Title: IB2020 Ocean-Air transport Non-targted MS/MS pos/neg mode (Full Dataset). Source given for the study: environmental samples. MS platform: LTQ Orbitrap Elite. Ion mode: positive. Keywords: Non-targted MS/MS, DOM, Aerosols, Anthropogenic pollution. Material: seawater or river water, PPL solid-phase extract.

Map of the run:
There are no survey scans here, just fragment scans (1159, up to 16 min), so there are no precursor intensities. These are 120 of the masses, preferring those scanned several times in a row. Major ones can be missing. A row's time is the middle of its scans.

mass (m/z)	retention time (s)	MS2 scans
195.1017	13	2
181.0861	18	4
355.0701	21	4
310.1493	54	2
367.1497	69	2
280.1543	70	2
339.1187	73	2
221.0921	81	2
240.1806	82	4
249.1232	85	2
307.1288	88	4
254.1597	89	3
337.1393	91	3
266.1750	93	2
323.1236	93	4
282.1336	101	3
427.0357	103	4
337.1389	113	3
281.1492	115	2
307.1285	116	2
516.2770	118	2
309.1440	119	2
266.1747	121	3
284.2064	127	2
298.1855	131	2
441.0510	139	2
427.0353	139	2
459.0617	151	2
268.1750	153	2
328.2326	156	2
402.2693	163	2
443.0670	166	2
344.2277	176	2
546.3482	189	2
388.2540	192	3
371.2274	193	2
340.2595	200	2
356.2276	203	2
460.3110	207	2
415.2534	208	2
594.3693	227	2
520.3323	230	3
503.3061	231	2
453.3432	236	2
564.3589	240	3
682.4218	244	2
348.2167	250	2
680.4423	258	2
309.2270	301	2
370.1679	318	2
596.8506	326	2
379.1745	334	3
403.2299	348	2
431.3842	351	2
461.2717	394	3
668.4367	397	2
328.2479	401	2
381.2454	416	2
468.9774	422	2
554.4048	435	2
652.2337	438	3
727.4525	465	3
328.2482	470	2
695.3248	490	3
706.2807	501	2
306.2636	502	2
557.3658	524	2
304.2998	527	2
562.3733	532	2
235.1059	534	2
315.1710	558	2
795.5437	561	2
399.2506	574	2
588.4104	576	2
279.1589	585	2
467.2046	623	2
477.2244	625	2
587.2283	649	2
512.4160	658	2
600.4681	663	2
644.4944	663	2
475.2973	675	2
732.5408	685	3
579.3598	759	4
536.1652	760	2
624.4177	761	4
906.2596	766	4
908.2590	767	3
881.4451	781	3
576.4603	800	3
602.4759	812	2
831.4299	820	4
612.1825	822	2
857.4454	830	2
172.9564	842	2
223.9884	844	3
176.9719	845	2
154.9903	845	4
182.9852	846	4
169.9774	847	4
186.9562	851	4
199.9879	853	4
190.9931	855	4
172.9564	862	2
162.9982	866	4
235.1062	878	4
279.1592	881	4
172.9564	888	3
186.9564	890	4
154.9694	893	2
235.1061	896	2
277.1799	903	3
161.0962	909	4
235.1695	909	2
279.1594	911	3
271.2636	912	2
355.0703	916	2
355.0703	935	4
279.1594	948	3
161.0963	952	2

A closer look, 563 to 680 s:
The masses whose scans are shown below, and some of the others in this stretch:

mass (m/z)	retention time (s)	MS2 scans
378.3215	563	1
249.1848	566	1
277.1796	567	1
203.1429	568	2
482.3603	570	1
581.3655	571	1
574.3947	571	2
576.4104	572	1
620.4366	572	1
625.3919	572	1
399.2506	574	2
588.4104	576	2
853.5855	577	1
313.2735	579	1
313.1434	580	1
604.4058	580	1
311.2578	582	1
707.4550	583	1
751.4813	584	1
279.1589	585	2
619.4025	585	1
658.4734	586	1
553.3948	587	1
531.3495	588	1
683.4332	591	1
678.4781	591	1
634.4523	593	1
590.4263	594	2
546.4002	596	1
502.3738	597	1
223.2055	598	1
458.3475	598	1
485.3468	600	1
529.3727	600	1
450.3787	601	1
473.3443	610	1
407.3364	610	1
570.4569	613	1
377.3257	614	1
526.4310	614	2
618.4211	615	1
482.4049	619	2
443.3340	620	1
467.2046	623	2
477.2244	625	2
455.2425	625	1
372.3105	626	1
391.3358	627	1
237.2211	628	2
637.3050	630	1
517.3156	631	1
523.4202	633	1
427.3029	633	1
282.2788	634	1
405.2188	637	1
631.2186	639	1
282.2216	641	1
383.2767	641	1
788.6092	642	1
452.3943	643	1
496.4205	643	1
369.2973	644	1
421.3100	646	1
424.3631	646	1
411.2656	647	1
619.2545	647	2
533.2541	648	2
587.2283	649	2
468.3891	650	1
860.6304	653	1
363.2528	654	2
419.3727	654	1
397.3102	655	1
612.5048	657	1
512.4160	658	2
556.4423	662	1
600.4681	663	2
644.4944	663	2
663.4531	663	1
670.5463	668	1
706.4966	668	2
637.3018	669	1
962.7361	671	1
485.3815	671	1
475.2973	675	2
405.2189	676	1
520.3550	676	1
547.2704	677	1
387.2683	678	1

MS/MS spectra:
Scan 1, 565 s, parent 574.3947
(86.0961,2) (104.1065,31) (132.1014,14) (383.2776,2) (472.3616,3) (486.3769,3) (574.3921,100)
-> Tentative formulas, best first: C30H56NO9+ 0.86. Assuming C30H56NO9+: fragments: 486.3769 C27H52NO6+, 472.3616 C26H50NO6+, 383.2776 C22H39O5+. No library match.

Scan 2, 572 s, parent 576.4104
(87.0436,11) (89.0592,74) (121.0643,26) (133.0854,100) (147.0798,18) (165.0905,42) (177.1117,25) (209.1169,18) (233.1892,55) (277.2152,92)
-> [M+NH4]+ of C30H54O9; best candidate, uncertain: Anapoe-X-114, CC(C)(C)CC(C)(C)c1ccc(OCCOCCOCCOCCOCCOCCOCCOCCO)cc1.
Fragment ions:
277.2152 C18H29O2+
233.1892 C16H25O+
209.1169 C12H17O3+
177.1117 C8H17O4+
165.0905 C10H13O2+
147.0798 C10H11O+
133.0854 C6H13O3+
121.0643 C8H9O+
89.0592 C4H9O2+
87.0436 C4H7O2+
Ranked candidates for C30H54O9 [M+NH4]+:
Anapoe-X-114, CC(C)(C)CC(C)(C)c1ccc(OCCOCCOCCOCCOCCOCCOCCOCCO)cc1 (0.52)
CCCCCCCCc1ccc(OCCOCCOCCOCCOCCOCCOCCOCCO)cc1 (0.11)
other (0.37)

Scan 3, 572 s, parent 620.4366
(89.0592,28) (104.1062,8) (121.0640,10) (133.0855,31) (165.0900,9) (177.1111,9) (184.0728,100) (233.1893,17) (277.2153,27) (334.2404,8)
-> Low-mass fragments fit 133.0855 C6H13O3+, 121.0640 C8H9O+, 104.1062 C5H14NO+, 89.0592 C4H9O2+. Commonly read as 133.0855 (polyethylene glycol unit), 89.0592 (polyethylene glycol unit), though other structures fit. No formula scored well. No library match.

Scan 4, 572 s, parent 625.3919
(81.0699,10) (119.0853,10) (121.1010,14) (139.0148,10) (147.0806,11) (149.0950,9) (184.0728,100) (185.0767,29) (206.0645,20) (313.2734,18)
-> Low-mass fragments fit 149.0950 C10H13O+, 121.1010 C9H13+, 119.0853 C9H11+, 81.0699 C6H9+. No formula scored well. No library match.

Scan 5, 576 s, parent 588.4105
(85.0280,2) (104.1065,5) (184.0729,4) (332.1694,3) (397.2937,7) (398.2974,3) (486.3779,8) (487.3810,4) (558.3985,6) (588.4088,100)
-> Losses from the precursor: CH2O to 558.3985. Low-mass fragments fit 104.1065 C5H14NO+, 85.0280 C4H5O2+. Commonly read as 104.1065 (choline), though other structures fit. No formula scored well. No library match.

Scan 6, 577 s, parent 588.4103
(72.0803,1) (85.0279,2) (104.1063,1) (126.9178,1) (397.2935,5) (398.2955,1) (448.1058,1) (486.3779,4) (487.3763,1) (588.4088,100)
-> Low-mass fragments fit 104.1063 C5H14NO+, 85.0279 C4H5O2+, 72.0803 C4H10N+. Commonly read as 104.1063 (choline), though other structures fit. No formula scored well. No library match.

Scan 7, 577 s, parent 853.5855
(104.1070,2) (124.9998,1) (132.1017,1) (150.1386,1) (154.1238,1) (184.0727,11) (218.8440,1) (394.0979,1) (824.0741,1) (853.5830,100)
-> Low-mass fragments fit 132.1017 C6H14NO2+, 104.1070 C5H14NO+. Commonly read as 104.1070 (choline), though other structures fit. No formula scored well. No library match.

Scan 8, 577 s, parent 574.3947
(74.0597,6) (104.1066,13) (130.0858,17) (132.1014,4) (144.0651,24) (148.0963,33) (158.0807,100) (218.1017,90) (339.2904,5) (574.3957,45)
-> Tentative formulas, best first: C30H56NO9+ 0.81. Assuming C30H56NO9+: fragments: 218.1017 C9H16NO5+, 158.0807 C7H12NO3+. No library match.

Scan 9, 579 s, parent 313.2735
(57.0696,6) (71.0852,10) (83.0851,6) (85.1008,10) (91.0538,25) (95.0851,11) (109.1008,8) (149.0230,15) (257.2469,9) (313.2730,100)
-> A weak lead: MG 16:0, C19H38O4, [M+H-H2O]+.
Fragment ions:
313.2730 C19H37O3+ precursor
257.2469 C16H33O2+ loss of C3H4O
109.1008 C8H13+
95.0851 C7H11+
91.0538 C7H7+
85.1008 C6H13+
83.0851 C6H11+
71.0852 C5H11+
57.0696 C4H9+

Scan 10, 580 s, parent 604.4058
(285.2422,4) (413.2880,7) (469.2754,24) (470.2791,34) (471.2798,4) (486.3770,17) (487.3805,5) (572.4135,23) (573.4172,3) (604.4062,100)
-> Tentative composition C31H58NO10+. A better scan would help confirm this.

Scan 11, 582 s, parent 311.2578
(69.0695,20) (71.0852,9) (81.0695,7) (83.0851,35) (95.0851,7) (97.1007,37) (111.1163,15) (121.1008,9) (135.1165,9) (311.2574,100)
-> Likely formula C19H36O4 ([M+H-H2O]+, ion C19H35O3+). Likely class: Glycerolipids.
Fragment ions:
311.2574 C19H35O3+ precursor
135.1165 C10H15+
121.1008 C9H13+
111.1163 C8H15+
97.1007 C7H13+
95.0851 C7H11+
83.0851 C6H11+
81.0695 C6H9+
71.0852 C5H11+
69.0695 C5H9+

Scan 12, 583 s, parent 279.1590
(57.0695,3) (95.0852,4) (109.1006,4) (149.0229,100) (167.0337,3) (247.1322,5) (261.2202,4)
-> Likely formula C16H22O4 ([M+H]+, ion C16H23O4+).
Fragment ions:
247.1322 C15H19O3+ loss of CH4O
149.0229 C8H5O3+

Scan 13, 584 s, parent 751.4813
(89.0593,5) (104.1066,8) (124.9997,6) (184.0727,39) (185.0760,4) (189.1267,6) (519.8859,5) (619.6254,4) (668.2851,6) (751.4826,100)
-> Low-mass fragments fit 104.1066 C5H14NO+, 89.0593 C4H9O2+. Commonly read as 104.1066 (choline), though other structures fit. No formula scored well. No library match.

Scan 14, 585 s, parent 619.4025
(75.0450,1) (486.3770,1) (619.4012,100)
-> Tentative composition C30H60NaO11+. This ion alone may not settle the call.

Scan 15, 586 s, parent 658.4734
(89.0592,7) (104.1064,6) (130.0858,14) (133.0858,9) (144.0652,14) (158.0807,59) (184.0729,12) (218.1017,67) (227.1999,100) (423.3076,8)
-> The ion is C32H68NO12+.
Fragment ions:
227.1999 C14H27O2+
218.1017 C9H16NO5+
158.0807 C7H12NO3+
133.0858 C6H13O3+
89.0592 C4H9O2+

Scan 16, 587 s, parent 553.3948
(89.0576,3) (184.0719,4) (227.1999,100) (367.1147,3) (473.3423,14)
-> Likely formula C28H56O10 ([M+H]+, ion C28H57O10+). A better scan would help confirm this.
Fragment ions:
227.1999 C14H27O2+
Ranked candidates for C28H56O10 [M+H]+:
CCCCCCCCCCCC(=O)OCCOCCOCCOCCOCCOCCOCCOCCO (0.27)
other (0.73)

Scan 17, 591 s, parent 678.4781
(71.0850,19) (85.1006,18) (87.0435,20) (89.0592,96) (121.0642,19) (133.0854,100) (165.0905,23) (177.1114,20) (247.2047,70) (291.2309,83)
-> Tentatively CCCCCCCCCc1ccc(OCCOCCOCCOCCOCCOCCOCCOCCOCCOCCO)cc1 or a related isomer (C35H64O11, [M+NH4]+).
Fragment ions:
291.2309 C19H31O2+
247.2047 C17H27O+
177.1114 C8H17O4+
165.0905 C10H13O2+
133.0854 C6H13O3+
121.0642 C8H9O+
89.0592 C4H9O2+
87.0435 C4H7O2+
85.1006 C6H13+
71.0850 C5H11+
Ranked candidates for C35H64O11 [M+NH4]+:
CCCCCCCCCc1ccc(OCCOCCOCCOCCOCCOCCOCCOCCOCCOCCO)cc1 (0.18)
CCCCCCC(C)(C)c1ccc(OCCOCCOCCOCCOCCOCCOCCOCCOCCOCCO)cc1 (0.14)
CC(C)CC(C)CC(C)c1ccc(OCCOCCOCCOCCOCCOCCOCCOCCOCCOCCO)cc1 (0.06)
other (0.62)

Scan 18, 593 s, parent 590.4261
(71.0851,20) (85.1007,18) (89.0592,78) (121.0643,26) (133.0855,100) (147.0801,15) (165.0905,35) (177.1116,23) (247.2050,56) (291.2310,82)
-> Tentatively CCCCCCCCCc1ccc(OCCOCCOCCOCCOCCOCCOCCOCCO)cc1 or a related isomer (C31H56O9, [M+NH4]+).
Fragment ions:
291.2310 C19H31O2+
247.2050 C17H27O+
165.0905 C10H13O2+
147.0801 C10H11O+
121.0643 C8H9O+
85.1007 C6H13+
71.0851 C5H11+
Ranked candidates for C31H56O9 [M+NH4]+:
CCCCCCCCCc1ccc(OCCOCCOCCOCCOCCOCCOCCOCCO)cc1 (0.30)
CCCCCCC(C)(C)c1ccc(OCCOCCOCCOCCOCCOCCOCCOCCO)cc1 (0.20)
other (0.50)

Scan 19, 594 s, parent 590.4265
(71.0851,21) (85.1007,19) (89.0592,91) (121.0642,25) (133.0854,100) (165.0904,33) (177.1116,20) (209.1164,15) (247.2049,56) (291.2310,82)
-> Tentatively CCCCCCCCCc1ccc(OCCOCCOCCOCCOCCOCCOCCOCCO)cc1 or a related isomer (C31H56O9, [M+NH4]+). Likely class: Phenol ethers.
Fragment ions:
291.2310 C19H31O2+
247.2049 C17H27O+
209.1164 C12H17O3+
165.0904 C10H13O2+
121.0642 C8H9O+
85.1007 C6H13+
71.0851 C5H11+
Ranked candidates for C31H56O9 [M+NH4]+:
CCCCCCCCCc1ccc(OCCOCCOCCOCCOCCOCCOCCOCCO)cc1 (0.30)
CCCCCCC(C)(C)c1ccc(OCCOCCOCCOCCOCCOCCOCCOCCO)cc1 (0.20)
other (0.50)

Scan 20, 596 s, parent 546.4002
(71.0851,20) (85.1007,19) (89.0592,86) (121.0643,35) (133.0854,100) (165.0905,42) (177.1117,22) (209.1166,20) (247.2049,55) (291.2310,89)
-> Tentatively CCCCCCCCCc1ccc(OCCOCCOCCOCCOCCOCCOCCO)cc1 or a related isomer (C29H52O8, [M+NH4]+).
Fragment ions:
291.2310 C19H31O2+
247.2049 C17H27O+
209.1166 C12H17O3+
165.0905 C10H13O2+
121.0643 C8H9O+
85.1007 C6H13+
71.0851 C5H11+
Ranked candidates for C29H52O8 [M+NH4]+:
CCCCCCCCCc1ccc(OCCOCCOCCOCCOCCOCCOCCO)cc1 (0.22)
CCCCCCC(C)(C)c1ccc(OCCOCCOCCOCCOCCOCCOCCO)cc1 (0.18)
other (0.60)

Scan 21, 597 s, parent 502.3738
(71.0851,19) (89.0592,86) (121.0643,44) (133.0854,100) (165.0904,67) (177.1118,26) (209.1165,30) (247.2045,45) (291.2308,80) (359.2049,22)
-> Likely formula C27H48O7 ([M+NH4]+, ion C27H52NO7+). Likely class: Benzene and substituted derivatives.
Fragment ions:
359.2049 C18H31O7+
247.2045 C17H27O+
209.1165 C12H17O3+
165.0904 C10H13O2+
121.0643 C8H9O+
71.0851 C5H11+
Ranked candidates for C27H48O7 [M+NH4]+:
CCCCCCC(C)(C)c1ccc(OCCOCCOCCOCCOCCOCCO)cc1 (0.21)
CCCCCCCCCc1ccc(OCCOCCOCCOCCOCCOCCO)cc1 (0.14)
other (0.65)

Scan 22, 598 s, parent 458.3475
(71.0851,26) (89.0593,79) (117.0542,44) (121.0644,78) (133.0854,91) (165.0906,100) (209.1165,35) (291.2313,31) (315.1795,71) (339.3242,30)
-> The ion is C25H48NO6+.
Fragment ions:
339.3242 C22H43O2+
315.1795 C16H27O6+
209.1165 C12H17O3+
165.0906 C10H13O2+
121.0644 C8H9O+
117.0542 C5H9O3+
71.0851 C5H11+

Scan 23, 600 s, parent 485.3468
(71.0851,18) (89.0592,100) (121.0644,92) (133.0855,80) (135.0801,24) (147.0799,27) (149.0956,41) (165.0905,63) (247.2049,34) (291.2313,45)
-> Elutes with scan 21, and together they fit one molecule, C27H48O7, as [M+NH4]+ there and [M+H]+ here. Without that clue: Tentative formulas, best first: C27H49O7+ 0.89. The first would be C27H48O7 as [M+H]+. Assuming C27H49O7+: peaks explained: 291.2313 C19H31O2+, 247.2049 C17H27O+, 165.0905 C10H13O2+, 149.0956 C10H13O+, 147.0799 C10H11O+, 135.0801 C9H11O+, 121.0644 C8H9O+, 71.0851 C5H11+. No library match.

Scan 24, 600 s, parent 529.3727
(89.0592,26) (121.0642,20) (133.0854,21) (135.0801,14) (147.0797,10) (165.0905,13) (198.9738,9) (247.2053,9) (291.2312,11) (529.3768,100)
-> Comes out with scan 20, and together they fit one molecule, C29H52O8, as [M+NH4]+ there and [M+H]+ here. Without that clue: Tentative formulas, best first: C29H53O8+ 0.74. The first would be C29H52O8 as [M+H]+. Assuming C29H53O8+: fragments: 291.2312 C19H31O2+, 247.2053 C17H27O+, 165.0905 C10H13O2+, 147.0797 C10H11O+, 135.0801 C9H11O+, 121.0642 C8H9O+. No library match. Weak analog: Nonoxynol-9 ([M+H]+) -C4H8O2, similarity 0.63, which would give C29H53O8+.

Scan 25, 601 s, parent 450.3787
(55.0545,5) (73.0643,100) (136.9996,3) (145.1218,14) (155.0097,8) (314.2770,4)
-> Likely formula C24H48O6 ([M+NH4]+, ion C24H52NO6+).
Fragment ions:
145.1218 C8H17O2+
73.0643 C4H9O+
55.0545 C4H7+
Ranked candidates for C24H48O6 [M+NH4]+:
1,6,11,16,21,26-hexaoxacyclotriacontane, C1CCOCCCCOCCCCOCCCCOCCCCOCCCCOC1 (0.48)
other (0.52)

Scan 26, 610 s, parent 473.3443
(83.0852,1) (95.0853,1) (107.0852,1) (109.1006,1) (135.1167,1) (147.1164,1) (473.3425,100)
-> Tentatively Hexaethylene glycol monododecyl ether, CCCCCCCCCCCCOCCOCCOCCOCCOCCOCCO or a related isomer (C24H50O7, [M+Na]+). This ion alone may not settle the call.
Fragment ions:
473.3425 C24H50NaO7+ precursor
147.1164 C11H15+
135.1167 C10H15+
109.1006 C8H13+
107.0852 C8H11+
95.0853 C7H11+
83.0852 C6H11+

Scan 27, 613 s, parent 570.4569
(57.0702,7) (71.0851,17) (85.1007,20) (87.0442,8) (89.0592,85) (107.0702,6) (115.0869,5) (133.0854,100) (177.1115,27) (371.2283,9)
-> Tentatively CCCCCCCCCCCCCOCCOCCOCCOCCOCCOCCOCCOCCO or a related isomer (C29H60O9, [M+NH4]+).
Fragment ions:
177.1115 C8H17O4+
133.0854 C6H13O3+
107.0702 C4H11O3+
89.0592 C4H9O2+
87.0442 C4H7O2+
85.1007 C6H13+
71.0851 C5H11+
57.0702 C4H9+
Ranked candidates for C29H60O9 [M+NH4]+:
CCCCCCCCCCCCCOCCOCCOCCOCCOCCOCCOCCOCCO (0.33)
CC(C)CCCCCCCCCCOCCOCCOCCOCCOCCOCCOCCOCCO (0.05)
CCCCCCCCCCCC(C)OCCOCCOCCOCCOCCOCCOCCOCCO (0.04)
other (0.58)

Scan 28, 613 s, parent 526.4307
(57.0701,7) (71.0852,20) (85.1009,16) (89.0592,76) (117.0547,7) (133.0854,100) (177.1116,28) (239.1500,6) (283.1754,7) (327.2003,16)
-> Tentatively CCCCCCCCCCCCCOCCOCCOCCOCCOCCOCCOCCO or a related isomer (C27H56O8, [M+NH4]+).
Fragment ions:
327.2003 C14H31O8+
117.0547 C5H9O3+
85.1009 C6H13+
71.0852 C5H11+
57.0701 C4H9+

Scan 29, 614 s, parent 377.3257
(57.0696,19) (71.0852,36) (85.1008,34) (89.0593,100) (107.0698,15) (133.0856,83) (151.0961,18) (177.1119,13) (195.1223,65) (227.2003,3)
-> Tentatively 2-[2-[2-(2-tridecoxyethoxy)ethoxy]ethoxy]ethanol, CCCCCCCCCCCCCOCCOCCOCCOCCO or a related isomer (C21H44O5, [M+H]+).
Fragment ions:
195.1223 C8H19O5+
151.0961 C6H15O4+
107.0698 C4H11O3+
85.1008 C6H13+
71.0852 C5H11+
57.0696 C4H9+

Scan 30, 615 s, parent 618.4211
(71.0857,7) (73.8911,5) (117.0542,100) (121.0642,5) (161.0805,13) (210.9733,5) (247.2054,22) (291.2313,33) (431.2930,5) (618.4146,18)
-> Tentatively CCCCCCCCCc1ccc(OCCOCCOCCOCCOCCOCCOCCOCC(=O)OC)cc1 or a related isomer (C32H56O10, [M+NH4]+).
Fragment ions:
618.4146 C32H60NO10+ precursor
291.2313 C19H31O2+
247.2054 C17H27O+
161.0805 C7H13O4+
121.0642 C8H9O+
117.0542 C5H9O3+
71.0857 C5H11+
Ranked candidates for C32H56O10 [M+NH4]+:
CCCCCCCCCc1ccc(OCCOCCOCCOCCOCCOCCOCCOCC(=O)OC)cc1 (0.35)
CCCCCCCCCc1ccc(OCCOCCOCCOCCOCCOCCOCCOCCC(=O)O)cc1 (0.07)
other (0.58)

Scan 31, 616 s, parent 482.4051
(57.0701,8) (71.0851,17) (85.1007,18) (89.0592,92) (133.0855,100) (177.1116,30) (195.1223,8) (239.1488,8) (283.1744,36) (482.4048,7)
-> Likely formula C25H52O7 ([M+NH4]+, ion C25H56NO7+). Likely class: Organooxygen compounds.
Fragment ions:
482.4048 C25H56NO7+ precursor
283.1744 C12H27O7+
239.1488 C10H23O6+
195.1223 C8H19O5+
85.1007 C6H13+
71.0851 C5H11+
57.0701 C4H9+
Ranked candidates for C25H52O7 [M+NH4]+:
CCCCCCCCCCCCCOCCOCCOCCOCCOCCOCCO (0.27)
CCCCCCCCCCCC(C)OCCOCCOCCOCCOCCOCCO (in silico) (0.08)
other (0.65)

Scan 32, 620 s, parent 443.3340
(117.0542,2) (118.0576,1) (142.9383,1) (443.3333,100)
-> Likely formula C23H48O6 ([M+Na]+, ion C23H48NaO6+). This ion alone may not settle the call.
Fragment ions:
443.3333 C23H48NaO6+ precursor
117.0542 C5H9O3+

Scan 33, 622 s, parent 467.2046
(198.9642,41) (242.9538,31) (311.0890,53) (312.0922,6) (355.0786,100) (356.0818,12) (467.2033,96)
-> Tentative formulas, best first: C19H35N2O9S+ 0.14. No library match.

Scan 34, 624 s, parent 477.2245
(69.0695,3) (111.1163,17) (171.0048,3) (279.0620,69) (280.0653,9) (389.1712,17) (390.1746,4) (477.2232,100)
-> Tentatively CC(C)C(=O)OCC(C)(C)C(OC(=O)c1ccccc1C(=O)OCc1ccccc1)C(C)C or a related isomer (C27H34O6, [M+Na]+). Likely class: Benzene and substituted derivatives.
Fragment ions:
477.2232 C27H34NaO6+ precursor
389.1712 C23H26NaO4+ loss of C4H8O2
279.0620 C15H12NaO4+
111.1163 C8H15+
69.0695 C5H9+

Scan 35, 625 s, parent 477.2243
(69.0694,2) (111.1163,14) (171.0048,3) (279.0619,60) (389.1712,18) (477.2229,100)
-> Tentatively CC(C)C(=O)OCC(C)(C)C(OC(=O)c1ccccc1C(=O)OCc1ccccc1)C(C)C or a related isomer (C27H34O6, [M+Na]+).
Fragment ions:
477.2229 C27H34NaO6+ precursor
389.1712 C23H26NaO4+ loss of C4H8O2
279.0619 C15H12NaO4+
111.1163 C8H15+
69.0694 C5H9+

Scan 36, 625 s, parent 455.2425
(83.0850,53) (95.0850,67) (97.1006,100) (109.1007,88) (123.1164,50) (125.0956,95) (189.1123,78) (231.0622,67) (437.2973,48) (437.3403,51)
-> Comes out with scan 34, and together they fit one molecule, C27H34O6, as [M+Na]+ there and [M+H]+ here. That would make the ion C27H35O6+.
Fragment ions:
189.1123 C9H17O4+
125.0956 C8H13O+
123.1164 C9H15+
109.1007 C8H13+
97.1006 C7H13+
95.0850 C7H11+
83.0850 C6H11+

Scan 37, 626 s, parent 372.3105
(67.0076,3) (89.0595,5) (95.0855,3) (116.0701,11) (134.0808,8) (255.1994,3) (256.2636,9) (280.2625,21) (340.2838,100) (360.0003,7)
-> The ion is C21H42NO4+.
Fragment ions:
340.2838 C20H38NO3+ loss of CH4O
280.2625 C18H34NO+ loss of C3H8O3
134.0808 C5H12NO3+
116.0701 C5H10NO2+

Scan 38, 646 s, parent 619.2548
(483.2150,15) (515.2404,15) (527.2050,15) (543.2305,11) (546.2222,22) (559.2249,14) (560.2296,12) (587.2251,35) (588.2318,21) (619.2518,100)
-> Likely formula C36H34N4O6 ([M+H]+, ion C36H35N4O6+).

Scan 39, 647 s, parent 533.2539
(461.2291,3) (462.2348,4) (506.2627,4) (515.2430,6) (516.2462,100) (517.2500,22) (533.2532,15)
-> Tentative composition C33H33N4O3+. Some main peaks are unassigned, so the spectrum may be mixed.

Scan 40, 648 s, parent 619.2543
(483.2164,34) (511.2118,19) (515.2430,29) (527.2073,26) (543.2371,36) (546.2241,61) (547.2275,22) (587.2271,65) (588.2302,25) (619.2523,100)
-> Likely formula C36H34N4O6 ([M+H]+, ion C36H35N4O6+). Likely class: Tetrapyrroles and derivatives.
Fragment ions:
619.2523 C36H35N4O6+ precursor
587.2271 C35H31N4O5+ loss of CH4O
543.2371 C34H31N4O3+ loss of C2H4O3
515.2430 C33H31N4O2+
511.2118 C33H27N4O2+
483.2164 C32H27N4O+

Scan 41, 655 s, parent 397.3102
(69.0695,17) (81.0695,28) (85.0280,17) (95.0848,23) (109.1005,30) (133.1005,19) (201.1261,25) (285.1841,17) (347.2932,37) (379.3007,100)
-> Tentative composition C27H41O2+.
Fragment ions:
347.2932 C23H39O2+ loss of C4H2
285.1841 C19H25O2+
201.1261 C14H17O+
133.1005 C10H13+
109.1005 C8H13+
95.0848 C7H11+
85.0280 C4H5O2+
81.0695 C6H9+
69.0695 C5H9+

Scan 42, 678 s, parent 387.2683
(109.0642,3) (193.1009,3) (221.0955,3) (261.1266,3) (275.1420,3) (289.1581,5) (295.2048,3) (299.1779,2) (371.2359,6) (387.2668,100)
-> The ion is best explained as C28H35O+.
Fragment ions:
387.2668 C28H35O+ precursor
371.2359 C27H31O+ loss of CH4
299.1779 C23H23+ loss of C5H12O
295.2048 C21H27O+ loss of C7H8
289.1581 C21H21O+ loss of C7H14
275.1420 C20H19O+
261.1266 C19H17O+
221.0955 C16H13O+
193.1009 C15H13+
109.0642 C7H9O+

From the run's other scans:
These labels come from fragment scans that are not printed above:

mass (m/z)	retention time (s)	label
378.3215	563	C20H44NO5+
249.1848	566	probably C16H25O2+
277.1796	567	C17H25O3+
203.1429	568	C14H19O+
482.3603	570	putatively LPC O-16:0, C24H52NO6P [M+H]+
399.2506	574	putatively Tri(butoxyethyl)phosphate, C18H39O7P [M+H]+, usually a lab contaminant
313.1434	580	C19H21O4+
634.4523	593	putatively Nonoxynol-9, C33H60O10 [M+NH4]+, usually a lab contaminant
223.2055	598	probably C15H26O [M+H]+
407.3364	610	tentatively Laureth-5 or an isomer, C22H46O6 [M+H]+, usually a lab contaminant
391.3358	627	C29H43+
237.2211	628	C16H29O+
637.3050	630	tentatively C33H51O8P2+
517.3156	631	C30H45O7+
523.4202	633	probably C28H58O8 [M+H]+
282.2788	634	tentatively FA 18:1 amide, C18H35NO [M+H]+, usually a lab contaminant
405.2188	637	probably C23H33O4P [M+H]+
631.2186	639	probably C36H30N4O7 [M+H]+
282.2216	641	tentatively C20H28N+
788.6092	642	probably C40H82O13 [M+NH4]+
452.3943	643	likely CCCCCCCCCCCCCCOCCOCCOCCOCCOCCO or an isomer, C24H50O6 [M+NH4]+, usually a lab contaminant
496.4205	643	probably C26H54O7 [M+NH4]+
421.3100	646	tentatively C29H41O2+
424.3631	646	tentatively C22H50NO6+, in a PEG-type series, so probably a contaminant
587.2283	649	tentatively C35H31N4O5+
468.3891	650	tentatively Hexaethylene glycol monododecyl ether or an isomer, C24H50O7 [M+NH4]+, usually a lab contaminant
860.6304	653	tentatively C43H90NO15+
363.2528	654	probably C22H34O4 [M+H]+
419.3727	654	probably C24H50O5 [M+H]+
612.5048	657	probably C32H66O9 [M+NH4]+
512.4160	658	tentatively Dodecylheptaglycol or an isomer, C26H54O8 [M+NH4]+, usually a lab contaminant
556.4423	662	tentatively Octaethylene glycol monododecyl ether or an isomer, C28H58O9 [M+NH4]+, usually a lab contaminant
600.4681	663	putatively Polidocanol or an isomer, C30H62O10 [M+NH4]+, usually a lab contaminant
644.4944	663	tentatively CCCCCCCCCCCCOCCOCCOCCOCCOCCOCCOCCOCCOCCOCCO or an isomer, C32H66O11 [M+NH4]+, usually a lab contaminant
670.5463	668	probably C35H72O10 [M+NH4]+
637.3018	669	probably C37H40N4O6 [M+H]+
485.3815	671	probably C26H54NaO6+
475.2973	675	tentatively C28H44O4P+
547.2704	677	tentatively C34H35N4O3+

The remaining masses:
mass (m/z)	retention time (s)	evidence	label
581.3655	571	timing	probably [M+Na]+ of the molecule that gives 576.4104 (tentatively Anapoe-X-114), usually a lab contaminant
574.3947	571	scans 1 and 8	unknown
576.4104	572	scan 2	tentatively Anapoe-X-114, C30H54O9 [M+NH4]+, usually a lab contaminant
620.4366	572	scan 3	unknown
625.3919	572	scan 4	unknown
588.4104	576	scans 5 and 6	unknown
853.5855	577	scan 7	unknown
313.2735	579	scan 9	tentatively MG 16:0, C19H38O4 [M+H-H2O]+
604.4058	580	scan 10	tentatively C31H58NO10+
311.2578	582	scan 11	probably C19H36O4 [M+H-H2O]+
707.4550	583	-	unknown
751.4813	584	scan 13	unknown
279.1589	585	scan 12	probably C16H22O4 [M+H]+
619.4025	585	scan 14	tentatively C30H60NaO11+
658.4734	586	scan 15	C32H68NO12+
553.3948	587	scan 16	probably C28H56O10 [M+H]+
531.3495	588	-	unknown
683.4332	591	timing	probably [M+Na]+ of the molecule that gives 678.4781 (C35H64O11), usually a lab contaminant
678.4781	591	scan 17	tentatively CCCCCCCCCc1ccc(OCCOCCOCCOCCOCCOCCOCCOCCOCCOCCO)cc1 or an isomer, C35H64O11 [M+NH4]+, usually a lab contaminant
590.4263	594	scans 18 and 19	tentatively CCCCCCCCCc1ccc(OCCOCCOCCOCCOCCOCCOCCOCCO)cc1 or an isomer, C31H56O9 [M+NH4]+, usually a lab contaminant
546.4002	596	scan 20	tentatively CCCCCCCCCc1ccc(OCCOCCOCCOCCOCCOCCOCCO)cc1 or an isomer, C29H52O8 [M+NH4]+, usually a lab contaminant
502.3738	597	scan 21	probably C27H48O7 [M+NH4]+, in a PEG-type series, so probably a contaminant
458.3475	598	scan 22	C25H48NO6+, in a PEG-type series, so probably a contaminant
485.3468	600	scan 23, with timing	probably [M+H]+ of the molecule that gives 502.3738 (C27H48O7), in a PEG-type series, so probably a contaminant
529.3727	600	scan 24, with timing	probably [M+H]+ of the molecule that gives 546.4002 (tentatively CCCCCCCCCc1ccc(OCCOCCOCCOCCOCCOCCOCCO)cc1 or an isomer), usually a lab contaminant
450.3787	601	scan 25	probably C24H48O6 [M+NH4]+
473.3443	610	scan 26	tentatively Hexaethylene glycol monododecyl ether or an isomer, C24H50O7 [M+Na]+, usually a lab contaminant
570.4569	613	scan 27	tentatively CCCCCCCCCCCCCOCCOCCOCCOCCOCCOCCOCCOCCO or an isomer, C29H60O9 [M+NH4]+, usually a lab contaminant
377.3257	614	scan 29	tentatively 2-[2-[2-(2-tridecoxyethoxy)ethoxy]ethoxy]ethanol or an isomer, C21H44O5 [M+H]+, usually a lab contaminant
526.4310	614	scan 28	tentatively CCCCCCCCCCCCCOCCOCCOCCOCCOCCOCCOCCO or an isomer, C27H56O8 [M+NH4]+, usually a lab contaminant
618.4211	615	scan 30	tentatively CCCCCCCCCc1ccc(OCCOCCOCCOCCOCCOCCOCCOCC(=O)OC)cc1 or an isomer, C32H56O10 [M+NH4]+, usually a lab contaminant
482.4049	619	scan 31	probably C25H52O7 [M+NH4]+
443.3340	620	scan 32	probably C23H48O6 [M+Na]+
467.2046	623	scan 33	unknown
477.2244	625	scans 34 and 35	tentatively CC(C)C(=O)OCC(C)(C)C(OC(=O)c1ccccc1C(=O)OCc1ccccc1)C(C)C or an isomer, C27H34O6 [M+Na]+, usually a lab contaminant
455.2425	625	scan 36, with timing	probably [M+H]+ of the molecule that gives 477.2244 (C27H34O6), usually a lab contaminant
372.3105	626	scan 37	C21H42NO4+
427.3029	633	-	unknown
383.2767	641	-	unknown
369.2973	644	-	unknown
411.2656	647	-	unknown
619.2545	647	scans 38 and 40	probably C36H34N4O6 [M+H]+
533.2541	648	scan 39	tentatively C33H33N4O3+ (the spectrum may be mixed)
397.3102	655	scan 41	tentatively C27H41O2+
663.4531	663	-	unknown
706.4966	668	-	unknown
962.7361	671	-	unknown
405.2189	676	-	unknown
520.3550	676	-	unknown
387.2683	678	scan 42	C28H35O+

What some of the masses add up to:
- At 572 s, 2 masses probably come from one molecule, tentatively Anapoe-X-114 (C30H54O9), usually a lab contaminant: 576.4104 [M+NH4]+ and 581.3655 [M+Na]+.
- At 591 s, 2 masses probably come from one molecule, tentatively CCCCCCCCCc1ccc(OCCOCCOCCOCCOCCOCCOCCOCCOCCOCCO)cc1 or an isomer (C35H64O11), usually a lab contaminant: 678.4781 [M+NH4]+ and 683.4332 [M+Na]+.
- At 596 s, 2 masses probably come from one molecule, tentatively CCCCCCCCCc1ccc(OCCOCCOCCOCCOCCOCCOCCO)cc1 or an isomer (C29H52O8), usually a lab contaminant: 546.4002 [M+NH4]+ and 529.3727 [M+H]+.
- At 597 s, 2 masses probably come from one molecule, C27H48O7, in a PEG-type series, so probably a contaminant: 502.3738 [M+NH4]+ and 485.3468 [M+H]+.
- At 625 s, 2 masses probably come from one molecule, tentatively CC(C)C(=O)OCC(C)(C)C(OC(=O)c1ccccc1C(=O)OCc1ccccc1)C(C)C or an isomer (C27H34O6), usually a lab contaminant: 477.2244 [M+Na]+ and 455.2425 [M+H]+.